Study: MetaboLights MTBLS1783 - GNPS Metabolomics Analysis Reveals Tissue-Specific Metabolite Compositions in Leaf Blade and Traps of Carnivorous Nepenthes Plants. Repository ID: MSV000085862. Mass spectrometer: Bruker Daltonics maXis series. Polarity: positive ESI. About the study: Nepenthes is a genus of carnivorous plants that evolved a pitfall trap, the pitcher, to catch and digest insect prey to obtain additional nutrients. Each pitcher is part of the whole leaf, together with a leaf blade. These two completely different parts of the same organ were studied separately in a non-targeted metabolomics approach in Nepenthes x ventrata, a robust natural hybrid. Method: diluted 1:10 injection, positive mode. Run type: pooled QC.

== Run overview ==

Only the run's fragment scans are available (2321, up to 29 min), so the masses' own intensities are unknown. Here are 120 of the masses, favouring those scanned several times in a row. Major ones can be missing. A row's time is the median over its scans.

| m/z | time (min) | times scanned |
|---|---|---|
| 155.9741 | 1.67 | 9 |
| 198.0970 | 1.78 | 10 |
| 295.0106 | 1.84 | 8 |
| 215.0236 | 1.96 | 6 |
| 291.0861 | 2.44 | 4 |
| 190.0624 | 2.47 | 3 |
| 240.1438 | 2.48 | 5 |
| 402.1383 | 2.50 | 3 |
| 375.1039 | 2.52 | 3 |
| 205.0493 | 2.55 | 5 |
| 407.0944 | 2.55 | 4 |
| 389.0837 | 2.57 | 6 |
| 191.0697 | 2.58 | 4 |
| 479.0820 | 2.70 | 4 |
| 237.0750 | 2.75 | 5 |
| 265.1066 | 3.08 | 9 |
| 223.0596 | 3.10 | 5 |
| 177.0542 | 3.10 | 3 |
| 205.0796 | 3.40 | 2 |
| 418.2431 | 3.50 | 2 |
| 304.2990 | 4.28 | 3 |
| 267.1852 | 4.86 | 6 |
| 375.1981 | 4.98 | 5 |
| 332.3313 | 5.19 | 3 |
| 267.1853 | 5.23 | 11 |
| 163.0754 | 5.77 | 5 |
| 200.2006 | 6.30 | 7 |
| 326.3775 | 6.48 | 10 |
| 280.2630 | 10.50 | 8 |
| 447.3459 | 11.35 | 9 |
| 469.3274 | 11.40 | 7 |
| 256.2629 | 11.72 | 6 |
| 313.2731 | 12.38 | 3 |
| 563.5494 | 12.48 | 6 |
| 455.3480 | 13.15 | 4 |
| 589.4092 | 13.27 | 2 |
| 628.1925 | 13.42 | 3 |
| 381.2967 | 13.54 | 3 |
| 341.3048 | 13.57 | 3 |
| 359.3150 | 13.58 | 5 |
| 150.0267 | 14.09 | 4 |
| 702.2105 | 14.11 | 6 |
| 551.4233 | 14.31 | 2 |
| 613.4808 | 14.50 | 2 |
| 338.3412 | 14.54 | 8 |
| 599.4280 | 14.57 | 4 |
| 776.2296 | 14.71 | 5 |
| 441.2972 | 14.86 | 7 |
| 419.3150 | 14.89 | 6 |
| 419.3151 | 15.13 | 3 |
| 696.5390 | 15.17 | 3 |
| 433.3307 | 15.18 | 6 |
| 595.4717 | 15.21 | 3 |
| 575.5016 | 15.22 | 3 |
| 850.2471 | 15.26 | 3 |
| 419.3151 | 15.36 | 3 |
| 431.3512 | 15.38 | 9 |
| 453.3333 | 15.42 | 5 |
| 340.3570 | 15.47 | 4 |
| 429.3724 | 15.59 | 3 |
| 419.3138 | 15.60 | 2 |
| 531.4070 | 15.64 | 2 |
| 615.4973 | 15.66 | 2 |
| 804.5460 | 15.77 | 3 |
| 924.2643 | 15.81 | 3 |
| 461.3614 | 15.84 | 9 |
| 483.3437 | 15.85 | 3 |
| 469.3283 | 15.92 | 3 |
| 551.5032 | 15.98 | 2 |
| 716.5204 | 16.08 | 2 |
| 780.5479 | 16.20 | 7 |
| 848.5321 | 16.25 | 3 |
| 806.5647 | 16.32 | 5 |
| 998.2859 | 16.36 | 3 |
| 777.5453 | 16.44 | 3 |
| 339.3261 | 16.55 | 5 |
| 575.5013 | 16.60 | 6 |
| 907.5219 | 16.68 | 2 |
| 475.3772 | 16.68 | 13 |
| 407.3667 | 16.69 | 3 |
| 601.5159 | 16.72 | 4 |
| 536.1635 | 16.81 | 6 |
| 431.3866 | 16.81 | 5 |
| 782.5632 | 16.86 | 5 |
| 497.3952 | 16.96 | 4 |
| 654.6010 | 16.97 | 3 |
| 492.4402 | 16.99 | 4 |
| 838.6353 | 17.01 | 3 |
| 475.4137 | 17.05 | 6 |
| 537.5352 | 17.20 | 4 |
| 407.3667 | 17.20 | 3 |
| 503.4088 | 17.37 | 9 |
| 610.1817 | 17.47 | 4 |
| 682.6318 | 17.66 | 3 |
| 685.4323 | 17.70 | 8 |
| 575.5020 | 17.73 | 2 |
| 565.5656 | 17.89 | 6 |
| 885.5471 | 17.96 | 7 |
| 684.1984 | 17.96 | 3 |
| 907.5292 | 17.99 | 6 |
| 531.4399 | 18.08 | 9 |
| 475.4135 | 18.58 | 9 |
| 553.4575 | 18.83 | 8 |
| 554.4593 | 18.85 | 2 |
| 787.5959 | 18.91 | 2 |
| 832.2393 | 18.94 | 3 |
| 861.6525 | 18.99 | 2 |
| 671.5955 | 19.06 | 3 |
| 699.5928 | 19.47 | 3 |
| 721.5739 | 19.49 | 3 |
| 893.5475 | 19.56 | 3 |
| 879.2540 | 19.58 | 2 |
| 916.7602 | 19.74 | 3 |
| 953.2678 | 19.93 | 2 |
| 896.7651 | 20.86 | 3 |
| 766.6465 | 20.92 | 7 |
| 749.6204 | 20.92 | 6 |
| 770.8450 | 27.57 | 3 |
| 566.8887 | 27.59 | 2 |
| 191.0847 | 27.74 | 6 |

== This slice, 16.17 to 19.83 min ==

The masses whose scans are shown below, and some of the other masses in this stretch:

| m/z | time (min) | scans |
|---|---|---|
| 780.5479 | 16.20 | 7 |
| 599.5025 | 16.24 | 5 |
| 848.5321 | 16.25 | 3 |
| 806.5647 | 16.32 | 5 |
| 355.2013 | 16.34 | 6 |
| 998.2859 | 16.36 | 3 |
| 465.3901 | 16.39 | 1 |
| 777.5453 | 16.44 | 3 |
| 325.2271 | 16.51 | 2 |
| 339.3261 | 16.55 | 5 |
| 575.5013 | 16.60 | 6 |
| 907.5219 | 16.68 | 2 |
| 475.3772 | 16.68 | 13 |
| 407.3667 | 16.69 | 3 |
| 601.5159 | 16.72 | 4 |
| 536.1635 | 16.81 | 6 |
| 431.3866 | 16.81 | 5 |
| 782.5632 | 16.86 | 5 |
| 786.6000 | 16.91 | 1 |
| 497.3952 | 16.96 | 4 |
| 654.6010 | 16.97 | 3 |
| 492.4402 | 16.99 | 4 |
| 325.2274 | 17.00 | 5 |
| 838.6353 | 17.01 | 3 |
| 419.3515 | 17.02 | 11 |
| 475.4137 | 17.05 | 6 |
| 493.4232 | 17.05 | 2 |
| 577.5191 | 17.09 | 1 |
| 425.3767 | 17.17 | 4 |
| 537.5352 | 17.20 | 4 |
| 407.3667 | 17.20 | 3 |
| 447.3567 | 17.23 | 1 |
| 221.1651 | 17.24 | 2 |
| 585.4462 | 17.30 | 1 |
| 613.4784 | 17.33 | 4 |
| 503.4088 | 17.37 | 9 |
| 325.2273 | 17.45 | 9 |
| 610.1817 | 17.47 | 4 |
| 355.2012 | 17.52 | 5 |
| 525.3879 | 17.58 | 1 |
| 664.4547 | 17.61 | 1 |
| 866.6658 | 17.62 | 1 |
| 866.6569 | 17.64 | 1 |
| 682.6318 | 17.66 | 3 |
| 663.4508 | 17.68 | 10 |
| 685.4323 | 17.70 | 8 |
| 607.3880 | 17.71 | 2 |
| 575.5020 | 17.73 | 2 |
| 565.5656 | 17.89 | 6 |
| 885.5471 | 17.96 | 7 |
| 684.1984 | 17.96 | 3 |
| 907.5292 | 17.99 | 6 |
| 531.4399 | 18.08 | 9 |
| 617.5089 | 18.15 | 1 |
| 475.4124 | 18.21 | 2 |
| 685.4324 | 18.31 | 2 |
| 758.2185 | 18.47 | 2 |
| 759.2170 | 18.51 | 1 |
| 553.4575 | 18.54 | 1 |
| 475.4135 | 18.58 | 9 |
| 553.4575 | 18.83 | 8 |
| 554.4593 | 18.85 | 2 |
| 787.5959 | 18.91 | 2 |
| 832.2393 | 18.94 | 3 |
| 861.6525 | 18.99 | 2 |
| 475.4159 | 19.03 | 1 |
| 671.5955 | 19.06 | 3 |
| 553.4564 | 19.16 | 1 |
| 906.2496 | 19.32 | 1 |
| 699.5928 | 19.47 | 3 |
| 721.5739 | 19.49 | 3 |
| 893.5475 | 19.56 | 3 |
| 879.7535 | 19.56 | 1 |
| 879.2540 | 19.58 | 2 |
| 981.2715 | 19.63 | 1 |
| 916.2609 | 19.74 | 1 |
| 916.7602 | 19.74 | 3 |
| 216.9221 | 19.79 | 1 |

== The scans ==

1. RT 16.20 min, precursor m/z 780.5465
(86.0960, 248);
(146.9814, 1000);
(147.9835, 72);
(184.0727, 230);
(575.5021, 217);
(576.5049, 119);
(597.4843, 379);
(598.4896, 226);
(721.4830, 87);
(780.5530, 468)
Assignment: Best ion formula, uncertain: C42H80NNaO8P+. Likely class: Glycerophospholipids.
Fragment ions: 86.0960 C5H12N+; 146.9814 C2H5NaO4P+; 598.4896 C33H70NNaO4P+; 780.5530 C42H80NNaO8P+ precursor

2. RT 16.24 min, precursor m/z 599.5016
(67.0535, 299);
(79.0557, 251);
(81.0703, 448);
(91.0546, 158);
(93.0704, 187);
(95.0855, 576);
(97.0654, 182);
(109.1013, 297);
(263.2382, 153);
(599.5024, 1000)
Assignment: Best ion formula, uncertain: C39H67O4+.
Fragment ions: 67.0535 C5H7+; 81.0703 C6H9+; 91.0546 C7H7+; 93.0704 C7H9+; 95.0855 C7H11+; 97.0654 C6H9O+; 109.1013 C8H13+; 599.5024 C39H67O4+ precursor

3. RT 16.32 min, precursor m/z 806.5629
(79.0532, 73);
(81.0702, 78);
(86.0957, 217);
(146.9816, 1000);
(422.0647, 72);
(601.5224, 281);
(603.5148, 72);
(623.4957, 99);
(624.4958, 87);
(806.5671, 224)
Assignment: Likely the lipid PC O-36:4;O (C44H82NO8P, [M+Na]+).
Fragment ions: 79.0532 C6H7+; 81.0702 C6H9+; 86.0957 C5H12N+; 146.9816 C2H5NaO4P+; 601.5224 C42H67NO+•; 806.5671 C44H82NNaO8P+ precursor

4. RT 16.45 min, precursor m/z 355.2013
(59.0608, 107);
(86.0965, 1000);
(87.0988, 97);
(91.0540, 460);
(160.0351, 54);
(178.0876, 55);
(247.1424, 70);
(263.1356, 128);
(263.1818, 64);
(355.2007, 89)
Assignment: Ion formula C21H27N2O3+; adduct and structure open. This scan alone may not settle the call.
Fragment ions: 59.0608 C2H7N2+; 86.0965 C5H12N+; 91.0540 C7H7+; 247.1424 C14H19N2O2+; 355.2007 C21H27N2O3+ precursor

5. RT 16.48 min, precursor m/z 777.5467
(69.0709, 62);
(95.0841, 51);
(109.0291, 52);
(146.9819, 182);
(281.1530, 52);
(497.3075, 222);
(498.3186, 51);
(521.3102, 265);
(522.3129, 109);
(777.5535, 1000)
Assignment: Low-mass fragments fit 109.0291 C6H5O2+.

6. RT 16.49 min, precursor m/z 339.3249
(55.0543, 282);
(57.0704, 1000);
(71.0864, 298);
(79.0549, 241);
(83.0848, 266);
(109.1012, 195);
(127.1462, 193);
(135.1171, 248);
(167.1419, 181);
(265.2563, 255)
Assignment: A weak lead: FA 18:1 ester of butanol, C22H42O2, [M+H]+.
Fragment ions: 55.0543 C4H7+; 57.0704 C4H9+; 79.0549 C6H7+; 83.0848 C6H11+; 109.1012 C8H13+; 135.1171 C10H15+; 167.1419 C11H19O+

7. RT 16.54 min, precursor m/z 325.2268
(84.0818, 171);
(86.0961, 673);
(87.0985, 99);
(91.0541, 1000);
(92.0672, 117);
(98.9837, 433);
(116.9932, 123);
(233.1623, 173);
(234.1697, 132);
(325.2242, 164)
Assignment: Ion formula C21H29N2O+; adduct and structure open. This scan alone may not settle the call.
Fragment ions: 86.0961 C5H12N+; 91.0541 C7H7+; 325.2242 C21H29N2O+ precursor

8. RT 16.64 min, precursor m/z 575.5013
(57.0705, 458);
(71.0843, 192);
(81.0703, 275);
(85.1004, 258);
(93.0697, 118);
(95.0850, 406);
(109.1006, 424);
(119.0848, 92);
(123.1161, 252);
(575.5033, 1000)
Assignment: Ion C37H67O4+, likely [M+H-H2O]+ of C37H68O5; structure open. Likely class: Glycerolipids.
Fragment ions: 57.0705 C4H9+; 81.0703 C6H9+; 85.1004 C6H13+; 93.0697 C7H9+; 95.0850 C7H11+; 109.1006 C8H13+; 119.0848 C9H11+; 123.1161 C9H15+; 575.5033 C37H67O4+ precursor

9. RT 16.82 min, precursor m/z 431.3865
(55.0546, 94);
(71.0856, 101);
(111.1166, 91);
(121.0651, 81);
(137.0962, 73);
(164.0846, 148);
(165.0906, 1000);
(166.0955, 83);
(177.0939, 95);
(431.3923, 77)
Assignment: Ion formula C29H51O2+; adduct and structure open.
Fragment ions: 55.0546 C4H7+; 71.0856 C5H11+; 111.1166 C8H15+; 121.0651 C8H9O+; 137.0962 C9H13O+; 165.0906 C10H13O2+; 431.3923 C29H51O2+ precursor

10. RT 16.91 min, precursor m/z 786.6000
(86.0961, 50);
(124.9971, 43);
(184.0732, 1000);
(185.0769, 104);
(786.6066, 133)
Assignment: Lipid: PC 36:2 (C44H84NO8P, [M+H]+). Only the total of carbons and double bonds is known.
Fragment ions: 86.0961 C5H12N+; 184.0732 C5H15NO4P+; 786.6066 C44H85NO8P+ precursor

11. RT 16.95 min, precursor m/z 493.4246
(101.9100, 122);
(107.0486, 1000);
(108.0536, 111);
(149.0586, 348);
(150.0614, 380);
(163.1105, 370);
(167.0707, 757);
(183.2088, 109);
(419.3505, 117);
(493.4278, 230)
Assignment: Ion formula C31H57O4+; adduct and structure open. This ion alone may not settle the call.
Fragment ions: 107.0486 C7H7O+; 149.0586 C9H9O2+; 163.1105 C11H15O+; 167.0707 C9H11O3+; 419.3505 C27H47O3+ (C4H10O lost); 493.4278 C31H57O4+ precursor

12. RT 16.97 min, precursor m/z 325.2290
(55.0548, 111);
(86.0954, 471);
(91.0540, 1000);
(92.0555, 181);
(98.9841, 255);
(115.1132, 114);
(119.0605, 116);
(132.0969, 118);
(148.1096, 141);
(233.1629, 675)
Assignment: Likely Denatonium, CC[N+](CC)(CC(=O)Nc1c(C)cccc1C)Cc1ccccc1 (C21H29N2O, [M]+). Likely class: Carboxylic acids and derivatives.
Structure candidates for C21H29N2O [M]+, most likely first: Denatonium, CC[N+](CC)(CC(=O)Nc1c(C)cccc1C)Cc1ccccc1, p=85%; none of these, p=15%
Fragment ions: 55.0548 C4H7+; 86.0954 C5H12N+; 91.0540 C7H7+ benzyl/tropylium; 119.0605 C7H7N2+; 233.1629 C14H21N2O+ (C7H8 lost)

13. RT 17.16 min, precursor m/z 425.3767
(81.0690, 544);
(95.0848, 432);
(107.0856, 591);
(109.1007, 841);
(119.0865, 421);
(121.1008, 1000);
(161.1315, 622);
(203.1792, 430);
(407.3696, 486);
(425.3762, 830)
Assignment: Ion C30H49O+, likely [M+H]+ of C30H48O; structure open. Likely class: Prenol lipids.
Structure candidates for C30H48O [M+H]+, most likely first: Lupenone, C=C(C)C1CCC2(C)CCC3(C)C(CCC4C5(C)CCC(=O)C(C)(C)C5CCC43C)C12, p=8%; 17(21)-Hopen-6-one, CC(C)C1=C2CCC3(C)C(CCC4C5(C)CCCC(C)(C)C5C(=O)CC43C)C2(C)CC1, p=5%; CC1=CCCC2C1(C)CCC1C2(C=O)CCC2(C)C3CCC(C(C)C)C3(C)CCC12C, p=4%; none of these, p=83%
Fragment ions: 81.0690 C6H9+; 95.0848 C7H11+; 107.0856 C8H11+; 109.1007 C8H13+; 121.1008 C9H13+; 161.1315 C12H17+; 203.1792 C15H23+; 425.3762 C30H49O+ precursor

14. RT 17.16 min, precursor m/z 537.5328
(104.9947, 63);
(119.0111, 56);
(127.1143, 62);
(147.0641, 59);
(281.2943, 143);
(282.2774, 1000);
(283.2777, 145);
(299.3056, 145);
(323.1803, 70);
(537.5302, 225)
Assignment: Ion C34H69N2O2+, likely [M+H]+ of C34H68N2O2; structure open. This scan alone may not settle the call.
Structure candidates for C34H68N2O2 [M+H]+, most likely first: N-[2-(hexadecanoylamino)ethyl]hexadecanamide, CCCCCCCCCCCCCCCC(=O)NCCNC(=O)CCCCCCCCCCCCCCC, p=18%; 2-hexyl-N-[2-(2-hexyldecanoylamino)ethyl]decanamide, CCCCCCCCC(CCCCCC)C(=O)NCCNC(=O)C(CCCCCC)CCCCCCCC, p=3%; none of these, p=79%
Fragment ions: 281.2943 C18H37N2+; 282.2774 C18H36NO+; 299.3056 C18H39N2O+; 537.5302 C34H69N2O2+ precursor

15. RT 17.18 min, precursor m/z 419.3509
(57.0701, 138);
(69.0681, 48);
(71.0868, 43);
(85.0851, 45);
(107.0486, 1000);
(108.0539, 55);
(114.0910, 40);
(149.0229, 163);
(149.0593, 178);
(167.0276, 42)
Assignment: Ion C27H47O3+, likely [M+H]+ of C27H46O3; structure open. This scan alone may not settle the call.
Structure candidates for C27H46O3 [M+H]+, most likely first: octadecyl 3-(4-hydroxyphenyl)propanoate, CCCCCCCCCCCCCCCCCCOC(=O)CCc1ccc(O)cc1, p=30%; 3-(4-octadecoxyphenyl)propanoic acid, CCCCCCCCCCCCCCCCCCOc1ccc(CCC(=O)O)cc1, p=3%; none of these, p=67%
Fragment ions: 57.0701 C4H9+; 107.0486 C7H7O+; 149.0593 C9H9O2+

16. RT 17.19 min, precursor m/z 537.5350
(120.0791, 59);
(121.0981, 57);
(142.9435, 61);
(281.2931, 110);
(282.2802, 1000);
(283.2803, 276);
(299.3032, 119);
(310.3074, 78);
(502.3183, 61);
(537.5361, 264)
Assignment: [M+H]+ of C34H68N2O2; a weak lead is N-[2-(hexadecanoylamino)ethyl]hexadecanamide, CCCCCCCCCCCCCCCC(=O)NCCNC(=O)CCCCCCCCCCCCCCC or something close to it. Likely class: Fatty Acyls. This scan alone may not settle the call.
Fragment ions: 281.2931 C18H37N2+; 282.2802 C18H36NO+; 299.3032 C18H39N2O+; 537.5361 C34H69N2O2+ precursor

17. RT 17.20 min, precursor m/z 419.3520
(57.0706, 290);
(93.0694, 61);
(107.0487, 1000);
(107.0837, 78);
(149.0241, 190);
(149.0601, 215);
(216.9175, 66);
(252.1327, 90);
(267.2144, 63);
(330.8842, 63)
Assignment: Ion C27H47O3+, likely [M+H]+ of C27H46O3; structure open. This scan alone may not settle the call.
Structure candidates for C27H46O3 [M+H]+, most likely first: octadecyl 3-(4-hydroxyphenyl)propanoate, CCCCCCCCCCCCCCCCCCOC(=O)CCc1ccc(O)cc1, p=30%; 3-(4-octadecoxyphenyl)propanoic acid, CCCCCCCCCCCCCCCCCCOc1ccc(CCC(=O)O)cc1, p=3%; none of these, p=67%
Fragment ions: 57.0706 C4H9+; 93.0694 C7H9+; 107.0487 C7H7O+; 149.0601 C9H9O2+

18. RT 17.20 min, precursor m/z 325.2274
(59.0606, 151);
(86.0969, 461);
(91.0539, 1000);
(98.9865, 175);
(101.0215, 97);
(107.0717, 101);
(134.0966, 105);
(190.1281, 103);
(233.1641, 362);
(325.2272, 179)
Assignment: Likely Denatonium, CC[N+](CC)(CC(=O)Nc1c(C)cccc1C)Cc1ccccc1 (C21H29N2O, [M]+). Likely class: Carboxylic acids and derivatives.
Structure candidates for C21H29N2O [M]+, most likely first: Denatonium, CC[N+](CC)(CC(=O)Nc1c(C)cccc1C)Cc1ccccc1, p=85%; none of these, p=15%
Fragment ions: 59.0606 C2H7N2+; 86.0969 C5H12N+; 91.0539 C7H7+ benzyl/tropylium; 134.0966 C9H12N+; 233.1641 C14H21N2O+ (C7H8 lost); 325.2272 C21H29N2O+ precursor

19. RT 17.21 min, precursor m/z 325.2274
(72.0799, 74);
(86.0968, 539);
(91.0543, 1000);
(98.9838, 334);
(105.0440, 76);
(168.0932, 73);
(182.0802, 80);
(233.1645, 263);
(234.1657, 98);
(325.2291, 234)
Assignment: Likely Denatonium, CC[N+](CC)(CC(=O)Nc1c(C)cccc1C)Cc1ccccc1 (C21H29N2O, [M]+). Likely class: Carboxylic acids and derivatives.
Structure candidates for C21H29N2O [M]+, most likely first: Denatonium, CC[N+](CC)(CC(=O)Nc1c(C)cccc1C)Cc1ccccc1, p=87%; none of these, p=13%
Fragment ions: 72.0799 C4H10N+; 86.0968 C5H12N+; 91.0543 C7H7+ benzyl/tropylium; 105.0440 C6H5N2+; 233.1645 C14H21N2O+ (C7H8 lost); 325.2291 C21H29N2O+ precursor

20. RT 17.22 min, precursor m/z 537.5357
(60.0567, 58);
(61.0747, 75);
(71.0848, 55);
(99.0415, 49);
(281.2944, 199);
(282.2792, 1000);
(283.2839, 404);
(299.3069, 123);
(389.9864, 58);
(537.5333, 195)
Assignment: [M+H]+ of C34H68N2O2; a weak lead is N-[2-(hexadecanoylamino)ethyl]hexadecanamide, CCCCCCCCCCCCCCCC(=O)NCCNC(=O)CCCCCCCCCCCCCCC or something close to it. Likely class: Fatty Acyls. This scan alone may not settle the call.
Fragment ions: 71.0848 C5H11+; 281.2944 C18H37N2+; 282.2792 C18H36NO+; 299.3069 C18H39N2O+; 537.5333 C34H69N2O2+ precursor

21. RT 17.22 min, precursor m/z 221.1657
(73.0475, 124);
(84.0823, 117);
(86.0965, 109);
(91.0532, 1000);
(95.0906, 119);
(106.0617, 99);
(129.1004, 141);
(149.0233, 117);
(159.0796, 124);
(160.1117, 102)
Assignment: Ion formula C13H21N2O+; adduct and structure open. This scan alone may not settle the call.
Fragment ions: 86.0965 C5H12N+; 91.0532 C7H7+; 160.1117 C11H14N+ (C2H7NO lost)

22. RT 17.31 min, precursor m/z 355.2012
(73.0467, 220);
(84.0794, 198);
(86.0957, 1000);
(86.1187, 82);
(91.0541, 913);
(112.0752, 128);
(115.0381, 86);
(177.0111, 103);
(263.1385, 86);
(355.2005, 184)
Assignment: Best ion formula, uncertain: C21H27N2O3+. This scan alone may not settle the call.
Fragment ions: 86.0957 C5H12N+; 91.0541 C7H7+; 112.0752 C6H10NO+; 115.0381 C5H7O3+; 263.1385 C14H19N2O3+ (C7H8 lost); 355.2005 C21H27N2O3+ precursor

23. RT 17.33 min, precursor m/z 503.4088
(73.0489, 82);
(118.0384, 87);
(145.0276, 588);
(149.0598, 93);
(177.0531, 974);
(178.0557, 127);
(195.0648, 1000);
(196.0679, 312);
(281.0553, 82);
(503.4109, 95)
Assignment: Best ion formula, uncertain: C32H55O4+. This scan alone may not settle the call.
Fragment ions: 145.0276 C9H5O2+; 149.0598 C9H9O2+; 177.0531 C10H9O3+; 195.0648 C10H11O4+; 503.4109 C32H55O4+ precursor

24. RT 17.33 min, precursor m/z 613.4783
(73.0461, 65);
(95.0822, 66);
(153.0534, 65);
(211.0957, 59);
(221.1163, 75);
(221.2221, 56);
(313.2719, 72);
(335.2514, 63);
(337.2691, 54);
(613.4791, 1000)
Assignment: Best ion formula, uncertain: C37H66NaO5+.

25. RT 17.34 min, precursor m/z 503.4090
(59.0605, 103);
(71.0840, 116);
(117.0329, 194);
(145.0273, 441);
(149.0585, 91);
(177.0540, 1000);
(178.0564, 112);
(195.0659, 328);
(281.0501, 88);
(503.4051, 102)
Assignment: Best ion formula, uncertain: C32H55O4+. This scan alone may not settle the call.
Fragment ions: 117.0329 C8H5O+; 145.0273 C9H5O2+; 149.0585 C9H9O2+; 177.0540 C10H9O3+; 195.0659 C10H11O4+; 503.4051 C32H55O4+ precursor

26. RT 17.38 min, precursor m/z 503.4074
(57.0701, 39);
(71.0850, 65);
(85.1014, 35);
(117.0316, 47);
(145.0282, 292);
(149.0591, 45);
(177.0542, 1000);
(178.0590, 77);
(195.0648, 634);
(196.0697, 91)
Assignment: Ion formula C32H55O4+; adduct and structure open. Likely class: Cinnamic acids and derivatives.
Fragment ions: 71.0850 C5H11+; 145.0282 C9H5O2+; 149.0591 C9H9O2+; 177.0542 C10H9O3+; 195.0648 C10H11O4+

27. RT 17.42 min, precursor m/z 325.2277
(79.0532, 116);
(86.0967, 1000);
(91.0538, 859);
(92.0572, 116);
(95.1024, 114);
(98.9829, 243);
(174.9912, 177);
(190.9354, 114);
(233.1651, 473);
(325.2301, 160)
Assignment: Likely Denatonium, CC[N+](CC)(CC(=O)Nc1c(C)cccc1C)Cc1ccccc1 (C21H29N2O, [M]+). Likely class: Carboxylic acids and derivatives.
Structure candidates for C21H29N2O [M]+, most likely first: Denatonium, CC[N+](CC)(CC(=O)Nc1c(C)cccc1C)Cc1ccccc1, p=86%; none of these, p=14%
Fragment ions: 79.0532 C6H7+ from *c1ccccc1; 86.0967 C5H12N+; 91.0538 C7H7+ benzyl/tropylium; 233.1651 C14H21N2O+ (C7H8 lost); 325.2301 C21H29N2O+ precursor

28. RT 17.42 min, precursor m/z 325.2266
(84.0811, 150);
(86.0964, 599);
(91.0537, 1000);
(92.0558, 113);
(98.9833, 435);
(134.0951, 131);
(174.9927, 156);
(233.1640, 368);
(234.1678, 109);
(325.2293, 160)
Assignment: Likely Denatonium, CC[N+](CC)(CC(=O)Nc1c(C)cccc1C)Cc1ccccc1 (C21H29N2O, [M]+). Likely class: Carboxylic acids and derivatives.
Structure candidates for C21H29N2O [M]+, most likely first: Denatonium, CC[N+](CC)(CC(=O)Nc1c(C)cccc1C)Cc1ccccc1, p=86%; none of these, p=14%
Fragment ions: 84.0811 C5H10N+; 86.0964 C5H12N+; 91.0537 C7H7+ benzyl/tropylium; 233.1640 C14H21N2O+ (C7H8 lost); 325.2293 C21H29N2O+ precursor

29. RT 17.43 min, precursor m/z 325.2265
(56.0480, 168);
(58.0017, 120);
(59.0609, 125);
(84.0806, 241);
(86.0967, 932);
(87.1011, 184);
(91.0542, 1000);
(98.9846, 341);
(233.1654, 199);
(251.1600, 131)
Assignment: Likely Denatonium, CC[N+](CC)(CC(=O)Nc1c(C)cccc1C)Cc1ccccc1 (C21H29N2O, [M]+). Likely class: Carboxylic acids and derivatives.
Structure candidates for C21H29N2O [M]+, most likely first: Denatonium, CC[N+](CC)(CC(=O)Nc1c(C)cccc1C)Cc1ccccc1, p=85%; none of these, p=15%
Fragment ions: 59.0609 C2H7N2+; 84.0806 C5H10N+; 86.0967 C5H12N+; 91.0542 C7H7+ benzyl/tropylium; 233.1654 C14H21N2O+ (C7H8 lost)

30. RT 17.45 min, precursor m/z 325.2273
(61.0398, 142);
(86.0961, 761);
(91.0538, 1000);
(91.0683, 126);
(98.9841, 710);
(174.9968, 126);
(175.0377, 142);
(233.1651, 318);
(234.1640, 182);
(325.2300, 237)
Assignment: Likely Denatonium, CC[N+](CC)(CC(=O)Nc1c(C)cccc1C)Cc1ccccc1 (C21H29N2O, [M]+). This scan alone may not settle the call.
Structure candidates for C21H29N2O [M]+, most likely first: Denatonium, CC[N+](CC)(CC(=O)Nc1c(C)cccc1C)Cc1ccccc1, p=80%; none of these, p=20%
Fragment ions: 86.0961 C5H12N+; 91.0538 C7H7+ benzyl/tropylium; 233.1651 C14H21N2O+ (C7H8 lost); 325.2300 C21H29N2O+ precursor

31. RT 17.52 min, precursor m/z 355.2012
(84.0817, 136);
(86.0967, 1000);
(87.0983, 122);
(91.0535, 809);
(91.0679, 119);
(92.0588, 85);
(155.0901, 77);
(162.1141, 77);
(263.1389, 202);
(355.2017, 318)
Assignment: Best ion formula, uncertain: C21H27N2O3+. This scan alone may not settle the call.
Fragment ions: 86.0967 C5H12N+; 91.0535 C7H7+; 263.1389 C14H19N2O3+ (C7H8 lost); 355.2017 C21H27N2O3+ precursor

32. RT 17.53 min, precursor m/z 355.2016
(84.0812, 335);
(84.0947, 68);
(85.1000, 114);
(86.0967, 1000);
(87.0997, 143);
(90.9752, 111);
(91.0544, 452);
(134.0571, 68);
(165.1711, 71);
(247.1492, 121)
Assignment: Best ion formula, uncertain: C21H27N2O3+. This scan alone may not settle the call.
Fragment ions: 84.0812 C5H10N+; 85.1000 C6H13+; 86.0967 C5H12N+; 91.0544 C7H7+

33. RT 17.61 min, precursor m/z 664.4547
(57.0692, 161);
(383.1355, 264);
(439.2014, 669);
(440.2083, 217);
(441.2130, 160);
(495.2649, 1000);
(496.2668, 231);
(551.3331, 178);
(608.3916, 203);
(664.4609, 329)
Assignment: Likely Tris(2,4-di-tert-butylphenyl)phosphate, CC(C)(C)c1ccc(OP(=O)(Oc2ccc(C(C)(C)C)cc2C(C)(C)C)Oc2ccc(C(C)(C)C)cc2C(C)(C)C)c(C(C)(C)C)c1 (C42H63O4P, [M+H]+). Likely class: Organic phosphoric acids and derivatives. The selected precursor is its M+1 isotope peak.

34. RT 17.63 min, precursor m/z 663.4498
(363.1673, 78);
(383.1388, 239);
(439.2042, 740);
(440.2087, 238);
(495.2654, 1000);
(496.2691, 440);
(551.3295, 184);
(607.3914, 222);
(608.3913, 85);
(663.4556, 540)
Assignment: Ion formula C42H64O4P+; adduct and structure open. Likely class: Organic phosphoric acids and derivatives.
Fragment ions: 383.1388 C22H24O4P+; 439.2042 C26H32O4P+; 495.2654 C30H40O4P+; 551.3295 C34H48O4P+; 607.3914 C38H56O4P+ (C4H8 lost); 663.4556 C42H64O4P+ precursor

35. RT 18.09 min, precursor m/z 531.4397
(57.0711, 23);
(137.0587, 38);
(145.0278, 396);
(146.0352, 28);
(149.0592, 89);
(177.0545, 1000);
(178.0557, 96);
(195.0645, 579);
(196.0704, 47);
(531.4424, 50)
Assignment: Ion formula C34H59O4+; adduct and structure open. Likely class: Cinnamic acids and derivatives.
Fragment ions: 145.0278 C9H5O2+; 149.0592 C9H9O2+; 177.0545 C10H9O3+; 195.0645 C10H11O4+; 531.4424 C34H59O4+ precursor

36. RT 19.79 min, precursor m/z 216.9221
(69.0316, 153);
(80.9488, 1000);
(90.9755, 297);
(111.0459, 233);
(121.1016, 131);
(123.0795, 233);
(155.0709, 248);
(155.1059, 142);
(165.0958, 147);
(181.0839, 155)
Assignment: No annotation.

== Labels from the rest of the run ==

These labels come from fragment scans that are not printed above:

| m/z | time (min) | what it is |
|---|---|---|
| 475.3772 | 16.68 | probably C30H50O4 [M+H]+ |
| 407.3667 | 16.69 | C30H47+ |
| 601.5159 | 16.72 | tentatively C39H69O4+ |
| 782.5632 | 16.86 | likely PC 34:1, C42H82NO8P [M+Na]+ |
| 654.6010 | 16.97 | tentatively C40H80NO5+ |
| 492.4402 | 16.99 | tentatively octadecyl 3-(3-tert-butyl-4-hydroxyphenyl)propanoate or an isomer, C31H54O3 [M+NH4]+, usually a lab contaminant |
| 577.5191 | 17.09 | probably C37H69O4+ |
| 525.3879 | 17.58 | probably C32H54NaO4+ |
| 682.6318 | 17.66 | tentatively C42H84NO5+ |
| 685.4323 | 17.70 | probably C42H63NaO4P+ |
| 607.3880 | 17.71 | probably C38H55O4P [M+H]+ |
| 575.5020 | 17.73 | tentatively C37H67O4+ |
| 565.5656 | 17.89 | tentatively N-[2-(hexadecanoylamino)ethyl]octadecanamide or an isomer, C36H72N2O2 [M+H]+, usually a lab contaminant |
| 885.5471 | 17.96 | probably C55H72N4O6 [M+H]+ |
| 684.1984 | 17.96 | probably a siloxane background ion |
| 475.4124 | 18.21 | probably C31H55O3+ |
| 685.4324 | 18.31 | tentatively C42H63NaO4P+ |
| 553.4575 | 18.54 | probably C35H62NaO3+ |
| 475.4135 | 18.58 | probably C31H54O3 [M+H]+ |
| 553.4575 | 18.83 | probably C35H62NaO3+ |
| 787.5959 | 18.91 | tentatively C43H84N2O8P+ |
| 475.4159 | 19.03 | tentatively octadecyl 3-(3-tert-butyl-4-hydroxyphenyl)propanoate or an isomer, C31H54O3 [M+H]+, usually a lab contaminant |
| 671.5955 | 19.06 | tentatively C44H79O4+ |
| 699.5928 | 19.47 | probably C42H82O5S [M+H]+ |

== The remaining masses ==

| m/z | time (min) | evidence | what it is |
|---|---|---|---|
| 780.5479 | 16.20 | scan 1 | tentatively C42H80NNaO8P+ |
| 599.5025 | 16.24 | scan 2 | tentatively C39H67O4+ |
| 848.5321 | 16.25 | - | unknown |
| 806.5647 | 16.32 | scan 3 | likely PC O-36:4;O, C44H82NO8P [M+Na]+ |
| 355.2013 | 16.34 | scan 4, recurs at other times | probably C21H27N2O3+ (perhaps background, or a peak's tail) |
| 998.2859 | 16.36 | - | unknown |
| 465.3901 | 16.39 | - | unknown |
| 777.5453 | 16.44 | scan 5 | unknown |
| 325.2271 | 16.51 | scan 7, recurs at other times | probably C21H29N2O+ (perhaps background, or a peak's tail) |
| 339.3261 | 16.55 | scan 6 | tentatively FA 18:1 ester of butanol, C22H42O2 [M+H]+ |
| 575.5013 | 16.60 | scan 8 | probably C37H68O5 [M+H-H2O]+ |
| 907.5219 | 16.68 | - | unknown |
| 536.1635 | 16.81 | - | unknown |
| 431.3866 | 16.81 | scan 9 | C29H51O2+ |
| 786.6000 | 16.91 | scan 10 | PC 36:2, C44H84NO8P [M+H]+ |
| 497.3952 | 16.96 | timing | probably [M+Na]+ of the molecule that gives 492.4402 (C31H54O3), usually a lab contaminant |
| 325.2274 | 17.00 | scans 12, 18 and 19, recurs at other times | likely Denatonium, C21H29N2O [M]+, usually a lab contaminant (perhaps background, or a peak's tail) |
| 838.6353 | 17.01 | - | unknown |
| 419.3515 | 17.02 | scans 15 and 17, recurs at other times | probably C27H46O3 [M+H]+ (perhaps background, or a peak's tail) |
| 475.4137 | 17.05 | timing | probably [M+H]+ of the molecule that gives 492.4402 (C31H54O3), usually a lab contaminant |
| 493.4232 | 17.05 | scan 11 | probably C31H57O4+ |
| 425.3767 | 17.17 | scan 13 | probably C30H48O [M+H]+ |
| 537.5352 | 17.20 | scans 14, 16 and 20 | tentatively N-[2-(hexadecanoylamino)ethyl]hexadecanamide or an isomer, C34H68N2O2 [M+H]+, usually a lab contaminant |
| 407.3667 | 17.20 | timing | probably [M+H-H2O]+ of the molecule that gives 425.3767 (C30H48O) |
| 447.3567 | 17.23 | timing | probably [M+Na]+ of the molecule that gives 425.3767 (C30H48O) |
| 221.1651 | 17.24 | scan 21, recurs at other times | probably C13H21N2O+ (perhaps background, or a peak's tail) |
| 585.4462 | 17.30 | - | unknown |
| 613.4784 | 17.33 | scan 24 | tentatively C37H66NaO5+ |
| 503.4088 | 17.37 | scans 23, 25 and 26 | tentatively C32H55O4+ |
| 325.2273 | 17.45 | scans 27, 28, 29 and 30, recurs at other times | likely Denatonium, C21H29N2O [M]+, usually a lab contaminant (perhaps background, or a peak's tail) |
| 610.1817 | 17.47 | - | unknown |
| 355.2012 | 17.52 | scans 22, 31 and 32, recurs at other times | tentatively C21H27N2O3+ (perhaps background, or a peak's tail) |
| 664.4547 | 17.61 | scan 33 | perhaps an isotope peak of C42H64O4P+ |
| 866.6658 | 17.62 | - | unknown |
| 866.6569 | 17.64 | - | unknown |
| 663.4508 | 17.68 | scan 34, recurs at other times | C42H64O4P+ (perhaps background, or a peak's tail) |
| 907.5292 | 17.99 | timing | probably [M+Na]+ of the molecule that gives 885.5471 (C55H72N4O6) |
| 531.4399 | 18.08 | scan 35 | C34H59O4+ |
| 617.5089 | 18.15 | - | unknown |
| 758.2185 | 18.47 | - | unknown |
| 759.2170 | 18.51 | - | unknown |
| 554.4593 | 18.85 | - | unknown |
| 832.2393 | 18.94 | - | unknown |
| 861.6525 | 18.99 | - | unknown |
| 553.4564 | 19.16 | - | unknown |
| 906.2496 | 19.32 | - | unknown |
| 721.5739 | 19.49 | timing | probably [M+Na]+ of the molecule that gives 699.5928 (C42H82O5S) |
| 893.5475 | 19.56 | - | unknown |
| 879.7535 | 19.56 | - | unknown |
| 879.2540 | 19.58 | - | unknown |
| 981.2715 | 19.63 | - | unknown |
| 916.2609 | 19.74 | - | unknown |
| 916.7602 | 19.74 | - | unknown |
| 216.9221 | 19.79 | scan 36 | unknown |

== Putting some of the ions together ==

- At 16.99 min, 3 masses probably come from one molecule, tentatively octadecyl 3-(3-tert-butyl-4-hydroxyphenyl)propanoate or an isomer (C31H54O3), usually a lab contaminant: 492.4402 [M+NH4]+, 475.4137 [M+H]+ and 497.3952 [M+Na]+.
- At 17.17 min, 3 masses probably come from one molecule, C30H48O: 425.3767 [M+H]+, 447.3567 [M+Na]+ and 407.3667 [M+H-H2O]+.
- At 17.96 min, 2 masses probably come from one molecule, C55H72N4O6: 885.5471 [M+H]+ and 907.5292 [M+Na]+.
- At 19.47 min, 2 masses probably come from one molecule, C42H82O5S: 699.5928 [M+H]+ and 721.5739 [M+Na]+.